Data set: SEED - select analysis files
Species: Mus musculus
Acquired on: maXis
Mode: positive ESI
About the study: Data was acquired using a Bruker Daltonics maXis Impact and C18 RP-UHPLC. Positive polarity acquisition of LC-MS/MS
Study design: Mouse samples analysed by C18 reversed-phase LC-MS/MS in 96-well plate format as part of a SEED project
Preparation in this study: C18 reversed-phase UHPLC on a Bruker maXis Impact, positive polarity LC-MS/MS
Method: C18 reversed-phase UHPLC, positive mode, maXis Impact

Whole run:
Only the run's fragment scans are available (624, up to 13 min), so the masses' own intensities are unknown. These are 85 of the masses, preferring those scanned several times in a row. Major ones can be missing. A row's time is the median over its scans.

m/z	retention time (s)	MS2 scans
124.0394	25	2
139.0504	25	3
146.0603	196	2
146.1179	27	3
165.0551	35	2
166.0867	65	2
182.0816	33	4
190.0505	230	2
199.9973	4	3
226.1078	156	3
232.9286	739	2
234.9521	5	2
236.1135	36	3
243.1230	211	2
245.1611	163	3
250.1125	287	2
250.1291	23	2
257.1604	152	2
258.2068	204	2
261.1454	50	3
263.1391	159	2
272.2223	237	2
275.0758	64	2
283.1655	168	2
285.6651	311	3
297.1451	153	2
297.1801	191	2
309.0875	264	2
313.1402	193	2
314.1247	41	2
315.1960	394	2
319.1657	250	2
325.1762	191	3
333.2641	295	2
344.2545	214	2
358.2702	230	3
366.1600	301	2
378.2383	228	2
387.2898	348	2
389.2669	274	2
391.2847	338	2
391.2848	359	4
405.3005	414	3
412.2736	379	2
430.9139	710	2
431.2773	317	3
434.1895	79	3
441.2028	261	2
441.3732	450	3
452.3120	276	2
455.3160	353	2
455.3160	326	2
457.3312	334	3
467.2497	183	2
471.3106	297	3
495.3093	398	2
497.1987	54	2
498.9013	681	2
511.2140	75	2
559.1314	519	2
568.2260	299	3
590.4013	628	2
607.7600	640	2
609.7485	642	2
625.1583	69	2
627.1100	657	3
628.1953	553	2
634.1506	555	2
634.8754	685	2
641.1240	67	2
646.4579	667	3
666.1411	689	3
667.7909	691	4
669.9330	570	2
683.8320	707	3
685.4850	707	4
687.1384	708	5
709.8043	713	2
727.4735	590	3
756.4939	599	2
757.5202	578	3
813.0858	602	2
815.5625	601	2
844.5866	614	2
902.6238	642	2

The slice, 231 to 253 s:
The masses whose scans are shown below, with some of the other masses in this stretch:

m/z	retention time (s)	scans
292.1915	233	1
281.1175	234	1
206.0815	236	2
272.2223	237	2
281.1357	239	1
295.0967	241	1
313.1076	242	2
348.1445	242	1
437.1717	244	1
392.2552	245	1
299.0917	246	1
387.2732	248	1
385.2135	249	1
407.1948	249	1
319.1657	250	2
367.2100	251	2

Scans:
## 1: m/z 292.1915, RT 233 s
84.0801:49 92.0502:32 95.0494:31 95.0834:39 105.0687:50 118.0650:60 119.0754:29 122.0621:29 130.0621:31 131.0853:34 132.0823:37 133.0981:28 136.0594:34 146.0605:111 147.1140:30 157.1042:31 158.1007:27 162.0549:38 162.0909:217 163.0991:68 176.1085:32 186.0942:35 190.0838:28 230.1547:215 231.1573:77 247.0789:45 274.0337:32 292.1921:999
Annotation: Ion C17H26NO3+, likely [M+H]+ of C17H25NO3; structure open.
Peak formulas, by exact mass: 84.0801 C5H10N+ | 92.0502 C6H6N+ | 95.0494 C6H7O+ | 118.0650 C8H8N+ | 131.0853 C10H11+ | 146.0605 C9H8NO+ | 162.0549 C9H8NO2+ | 162.0909 C10H12NO+ | 163.0991 C10H13NO+• | 230.1547 C15H20NO+ (loss of C2H6O2) | 292.1921 precursor

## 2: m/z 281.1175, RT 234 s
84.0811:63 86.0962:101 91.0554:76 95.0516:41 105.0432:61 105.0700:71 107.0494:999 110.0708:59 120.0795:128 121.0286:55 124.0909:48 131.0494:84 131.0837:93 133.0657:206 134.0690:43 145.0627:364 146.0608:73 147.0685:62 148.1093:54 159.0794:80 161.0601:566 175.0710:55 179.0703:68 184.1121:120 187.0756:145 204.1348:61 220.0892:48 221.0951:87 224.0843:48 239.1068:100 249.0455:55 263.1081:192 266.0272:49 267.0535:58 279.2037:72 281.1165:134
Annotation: By mass alone: 110.0708 C5H8N3+, 107.0494 C7H7O+, 105.0700 C8H9+, 86.0962 C5H12N+, 84.0811 C5H10N+.

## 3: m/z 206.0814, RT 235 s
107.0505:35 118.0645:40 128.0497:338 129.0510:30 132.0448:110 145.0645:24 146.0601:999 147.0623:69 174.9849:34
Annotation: Tentatively Methyl oxindole-3-acetate, COC(=O)CC1C(=O)Nc2ccccc21 (C11H11NO3, [M+H]+).
Chance of each structure for C11H11NO3 [M+H]+: Methyl oxindole-3-acetate, COC(=O)CC1C(=O)Nc2ccccc21 (70%) | 2-(4-oxo-2,3-dihydro-1H-quinolin-2-yl)acetic acid, O=C(O)CC1CC(=O)c2ccccc2N1 (4%) | something else (26%)
Peak formulas, by exact mass: 118.0645 C8H8N+ (loss of C3H4O3) | 128.0497 C9H6N+ (loss of C2H6O3) | 132.0448 C8H6NO+ (loss of C3H6O2) | 146.0601 C9H8NO+ (loss of C2H4O2)

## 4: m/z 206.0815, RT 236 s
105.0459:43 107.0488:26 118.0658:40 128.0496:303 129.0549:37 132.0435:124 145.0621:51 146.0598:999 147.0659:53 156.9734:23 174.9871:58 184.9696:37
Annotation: Tentatively Methyl oxindole-3-acetate, COC(=O)CC1C(=O)Nc2ccccc21 (C11H11NO3, [M+H]+). Class: Indoles and derivatives.
Chance of each structure for C11H11NO3 [M+H]+: Methyl oxindole-3-acetate, COC(=O)CC1C(=O)Nc2ccccc21 (70%) | 2-(4-oxo-2,3-dihydro-1H-quinolin-2-yl)acetic acid, O=C(O)CC1CC(=O)c2ccccc2N1 (4%) | something else (26%)
Peak formulas, by exact mass: 118.0658 C8H8N+ (loss of C3H4O3) | 128.0496 C9H6N+ (loss of C2H6O3) | 132.0435 C8H6NO+ (loss of C3H6O2) | 146.0598 C9H8NO+ (loss of C2H4O2)

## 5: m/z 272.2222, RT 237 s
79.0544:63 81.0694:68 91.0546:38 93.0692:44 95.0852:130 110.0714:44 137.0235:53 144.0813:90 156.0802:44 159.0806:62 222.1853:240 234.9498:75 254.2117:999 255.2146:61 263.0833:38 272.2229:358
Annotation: Tentatively COC(=O)CCCCCCCC1CCC(O)C(C)N1 (C15H29NO3, [M+H]+).
Chance of each structure for C15H29NO3 [M+H]+: COC(=O)CCCCCCCC1CCC(O)C(C)N1 (52%) | something else (48%)
Peak formulas, by exact mass: 79.0544 C6H7+ | 81.0694 C6H9+ | 93.0692 C7H9+ | 95.0852 C7H11+ | 222.1853 C14H24NO+ | 254.2117 C15H28NO2+ (loss of H2O) | 272.2229 precursor

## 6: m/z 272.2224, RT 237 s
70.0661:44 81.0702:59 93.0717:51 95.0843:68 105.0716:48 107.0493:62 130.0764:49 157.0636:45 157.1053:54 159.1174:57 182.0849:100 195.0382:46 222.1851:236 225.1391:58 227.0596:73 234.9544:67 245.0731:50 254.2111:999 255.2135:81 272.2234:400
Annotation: Ranked ion formulas (unconfirmed): C15H30NO3+ 0.93. Top candidate: [M+H]+ of C15H29NO3. If C15H30NO3+: assigned ions: 254.2111 C15H28NO2+, 222.1851 C14H24NO+, 159.1174 C12H15+, 107.0493 C7H7O+, 81.0702 C6H9+, 70.0661 C4H8N+. Precursor loses H2O to 254.2111.

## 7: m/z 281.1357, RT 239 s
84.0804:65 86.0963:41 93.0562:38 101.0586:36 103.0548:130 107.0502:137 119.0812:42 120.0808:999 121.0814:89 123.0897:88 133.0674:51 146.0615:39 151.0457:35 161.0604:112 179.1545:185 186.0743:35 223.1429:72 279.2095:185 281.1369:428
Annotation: By mass alone: 120.0808 C8H10N+, 103.0548 C8H7+, 84.0804 C5H10N+.

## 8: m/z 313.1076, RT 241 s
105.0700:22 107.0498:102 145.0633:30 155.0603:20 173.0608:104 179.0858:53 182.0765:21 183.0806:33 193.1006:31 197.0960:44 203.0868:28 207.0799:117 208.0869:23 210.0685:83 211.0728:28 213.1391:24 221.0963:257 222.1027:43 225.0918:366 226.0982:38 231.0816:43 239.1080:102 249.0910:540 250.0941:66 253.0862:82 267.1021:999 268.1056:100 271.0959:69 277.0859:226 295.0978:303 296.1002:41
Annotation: Ion C18H17O5+, likely [M+H]+ of C18H16O5; structure open.
Peak formulas, by exact mass: 107.0498 C7H7O+ | 179.0858 C14H11+ | 197.0960 C14H13O+ | 207.0799 C15H11O+ | 221.0963 C16H13O+ (loss of C2H4O4) | 225.0918 C15H13O2+ (loss of C3H4O3) | 249.0910 C17H13O2+ (loss of CH2O2 + H2O) | 253.0862 C16H13O3+ (loss of C2H4O2) | 267.1021 C17H15O3+ (loss of CH2O2) | 271.0959 C16H15O4+ (loss of C2H2O) | 277.0859 C18H13O3+ (loss of 2 H2O)

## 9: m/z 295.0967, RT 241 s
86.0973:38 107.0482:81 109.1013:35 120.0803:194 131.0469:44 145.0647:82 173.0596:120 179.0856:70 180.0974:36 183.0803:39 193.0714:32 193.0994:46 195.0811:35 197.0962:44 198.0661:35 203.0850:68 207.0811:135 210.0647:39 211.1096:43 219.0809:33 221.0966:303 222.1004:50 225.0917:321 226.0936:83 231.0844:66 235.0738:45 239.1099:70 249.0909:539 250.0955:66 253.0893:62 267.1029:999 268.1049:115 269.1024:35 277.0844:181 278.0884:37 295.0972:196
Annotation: Comes out with scan 8, and together they fit one molecule, C18H16O5, as [M+H]+ there and [M+H-H2O]+ here. Without that clue: Precursor loses CH2O2 to 249.0909, C2H2O3 to 221.0966. By mass alone: 120.0803 C8H10N+.

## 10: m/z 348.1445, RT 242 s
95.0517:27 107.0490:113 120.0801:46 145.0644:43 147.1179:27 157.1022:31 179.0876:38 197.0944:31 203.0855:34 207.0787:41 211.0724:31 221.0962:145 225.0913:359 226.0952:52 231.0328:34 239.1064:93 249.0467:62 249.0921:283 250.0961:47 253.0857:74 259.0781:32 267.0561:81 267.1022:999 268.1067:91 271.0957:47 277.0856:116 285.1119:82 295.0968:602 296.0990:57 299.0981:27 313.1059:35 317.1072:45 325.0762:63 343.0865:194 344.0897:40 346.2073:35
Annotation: Ion C18H22NO6+, likely [M+NH4]+ of C18H18O6; structure open.
Peak formulas, by exact mass: 107.0490 C7H7O+ | 145.0644 C10H9O+ | 221.0962 C16H13O+ | 225.0913 C15H13O2+ | 239.1064 C16H15O2+ | 253.0857 C16H13O3+ | 267.1022 C17H15O3+ | 271.0957 C16H15O4+ (loss of C2H7NO2) | 277.0856 C18H13O3+ | 285.1119 C17H17O4+ (loss of CH5NO2) | 295.0968 C18H15O4+ (loss of 2 H2O + NH3)

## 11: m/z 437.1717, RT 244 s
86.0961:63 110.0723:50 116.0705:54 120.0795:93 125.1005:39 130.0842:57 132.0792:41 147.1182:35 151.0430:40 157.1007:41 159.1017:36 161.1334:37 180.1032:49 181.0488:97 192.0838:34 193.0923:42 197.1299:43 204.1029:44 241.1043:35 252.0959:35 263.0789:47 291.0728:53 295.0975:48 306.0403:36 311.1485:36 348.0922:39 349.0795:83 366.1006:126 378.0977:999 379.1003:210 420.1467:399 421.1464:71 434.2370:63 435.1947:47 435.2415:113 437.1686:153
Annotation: Precursor loses C3H9N to 378.0977. By mass alone: 116.0705 C5H10NO2+, 86.0961 C5H12N+.

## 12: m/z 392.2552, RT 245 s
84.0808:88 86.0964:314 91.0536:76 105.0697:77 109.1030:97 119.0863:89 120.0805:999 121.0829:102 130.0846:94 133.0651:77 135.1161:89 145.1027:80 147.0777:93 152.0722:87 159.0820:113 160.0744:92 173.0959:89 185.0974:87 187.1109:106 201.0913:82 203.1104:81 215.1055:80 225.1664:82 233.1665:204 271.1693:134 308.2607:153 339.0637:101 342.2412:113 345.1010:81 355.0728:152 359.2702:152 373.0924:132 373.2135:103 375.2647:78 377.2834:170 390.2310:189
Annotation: Ion C21H34N3O4+, likely [M+H]+ of C21H33N3O4; structure open.

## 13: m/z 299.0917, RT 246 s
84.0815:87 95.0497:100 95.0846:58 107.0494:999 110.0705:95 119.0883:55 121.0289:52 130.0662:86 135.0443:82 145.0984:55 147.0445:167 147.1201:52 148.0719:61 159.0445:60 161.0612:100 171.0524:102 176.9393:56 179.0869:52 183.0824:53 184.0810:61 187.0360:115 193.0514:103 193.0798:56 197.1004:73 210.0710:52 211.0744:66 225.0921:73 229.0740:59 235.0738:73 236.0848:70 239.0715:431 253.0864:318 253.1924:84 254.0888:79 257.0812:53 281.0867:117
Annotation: Tentatively O=C1C=C(c2ccc(O)cc2O)C(Cc2ccc(O)cc2)O1 (C17H14O5, [M+H]+).
Chance of each structure for C17H14O5 [M+H]+: O=C1C=C(c2ccc(O)cc2O)C(Cc2ccc(O)cc2)O1 (67%) | something else (33%)
Peak formulas, by exact mass: 95.0497 C6H7O+ | 107.0494 C7H7O+ | 121.0289 C7H5O2+ | 135.0443 C8H7O2+ | 147.0445 C9H7O2+ | 159.0445 C10H7O2+ | 253.0864 C16H13O3+ (loss of CH2O2) | 257.0812 C15H13O4+ (loss of C2H2O)

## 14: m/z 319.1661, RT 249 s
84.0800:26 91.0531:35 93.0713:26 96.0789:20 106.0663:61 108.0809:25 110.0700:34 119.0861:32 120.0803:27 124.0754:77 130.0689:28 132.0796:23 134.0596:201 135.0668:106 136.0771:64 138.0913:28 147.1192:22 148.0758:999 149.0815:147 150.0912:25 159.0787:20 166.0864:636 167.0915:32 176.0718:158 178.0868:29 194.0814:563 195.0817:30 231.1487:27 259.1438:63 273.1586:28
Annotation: Ion C17H23N2O4+, likely [M+H]+ of C17H22N2O4; structure open.
Peak formulas, by exact mass: 124.0754 C7H10NO+ | 134.0596 C8H8NO+ | 148.0758 C9H10NO+ | 166.0864 C9H12NO2+ | 194.0814 C10H12NO3+ | 259.1438 C15H19N2O2+ (loss of C2H4O2)

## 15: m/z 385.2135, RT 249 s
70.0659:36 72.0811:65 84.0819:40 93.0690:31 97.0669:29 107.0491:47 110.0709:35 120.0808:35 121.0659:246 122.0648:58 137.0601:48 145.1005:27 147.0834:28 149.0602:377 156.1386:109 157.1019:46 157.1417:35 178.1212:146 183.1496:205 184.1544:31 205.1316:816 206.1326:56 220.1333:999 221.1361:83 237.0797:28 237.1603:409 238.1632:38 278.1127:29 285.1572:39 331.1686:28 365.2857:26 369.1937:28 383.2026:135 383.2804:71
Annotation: The ion is C22H29N2O4+.
Peak formulas, by exact mass: 72.0811 C4H10N+ | 107.0491 C7H7O+ | 137.0601 C8H9O2+ | 149.0602 C9H9O2+ | 156.1386 C9H18NO+ | 157.1019 C12H13+ | 183.1496 C10H19N2O+ | 220.1333 C13H18NO2+ | 237.1603 C13H21N2O2+

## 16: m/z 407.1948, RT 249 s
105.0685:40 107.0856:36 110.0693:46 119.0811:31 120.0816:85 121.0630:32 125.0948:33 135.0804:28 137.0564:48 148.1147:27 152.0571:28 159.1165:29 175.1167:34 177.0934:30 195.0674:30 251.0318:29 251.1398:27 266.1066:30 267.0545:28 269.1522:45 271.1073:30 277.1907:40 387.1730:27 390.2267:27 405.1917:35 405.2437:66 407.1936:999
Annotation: Ion C22H28N2NaO4+, likely [M+Na]+ of C22H28N2O4; structure open. Another ion of the same compound would help confirm this.
Peak formulas, by exact mass: 107.0856 C8H11+ | 119.0811 C4H11N2O2+ | 120.0816 C8H10N+ | 121.0630 C6H10NaO+ | 135.0804 C9H11O+ | 159.1165 C12H15+ | 195.0674 C13H9NO+• | 251.0318 C13H8NaO4+ | 269.1522 C16H22NaO2+ | 271.1073 C15H15N2O3+ | 277.1907 C16H25N2O2+

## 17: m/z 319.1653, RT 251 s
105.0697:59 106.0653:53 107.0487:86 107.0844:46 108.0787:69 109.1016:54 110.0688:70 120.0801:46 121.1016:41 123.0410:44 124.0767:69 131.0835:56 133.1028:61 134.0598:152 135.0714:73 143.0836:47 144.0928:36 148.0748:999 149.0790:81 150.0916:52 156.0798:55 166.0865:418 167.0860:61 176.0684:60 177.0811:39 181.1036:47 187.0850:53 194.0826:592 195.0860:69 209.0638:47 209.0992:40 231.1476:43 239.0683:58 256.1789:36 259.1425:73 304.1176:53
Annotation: By mass alone: 167.0860 C13H11+, 166.0865 C9H12NO2+, 150.0916 C9H12NO+, 109.1016 C8H13+, 106.0653 C7H8N+, 105.0697 C8H9+.

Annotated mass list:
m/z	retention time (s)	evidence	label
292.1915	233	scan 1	probably C17H25NO3 [M+H]+
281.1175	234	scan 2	unknown
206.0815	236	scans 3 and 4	tentatively Methyl oxindole-3-acetate, C11H11NO3 [M+H]+
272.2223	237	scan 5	tentatively COC(=O)CCCCCCCC1CCC(O)C(C)N1, C15H29NO3 [M+H]+
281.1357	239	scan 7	unknown
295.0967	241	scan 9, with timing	probably [M+H-H2O]+ of the molecule that gives 313.1076 (C18H16O5)
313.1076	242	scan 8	probably C18H16O5 [M+H]+
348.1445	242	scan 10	probably C18H18O6 [M+NH4]+
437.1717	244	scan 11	unknown
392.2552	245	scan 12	probably C21H33N3O4 [M+H]+
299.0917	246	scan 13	tentatively O=C1C=C(c2ccc(O)cc2O)C(Cc2ccc(O)cc2)O1, C17H14O5 [M+H]+
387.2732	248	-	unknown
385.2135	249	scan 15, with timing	probably [M+H]+ of the molecule that gives 407.1948 (C22H28N2O4)
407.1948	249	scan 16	probably C22H28N2O4 [M+Na]+
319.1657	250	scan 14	probably C17H22N2O4 [M+H]+
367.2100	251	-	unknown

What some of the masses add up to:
- At 242 s, 2 masses probably come from one molecule, C18H16O5: 313.1076 [M+H]+ and 295.0967 [M+H-H2O]+.
- At 249 s, 2 masses probably come from one molecule, C22H28N2O4: 407.1948 [M+Na]+ and 385.2135 [M+H]+.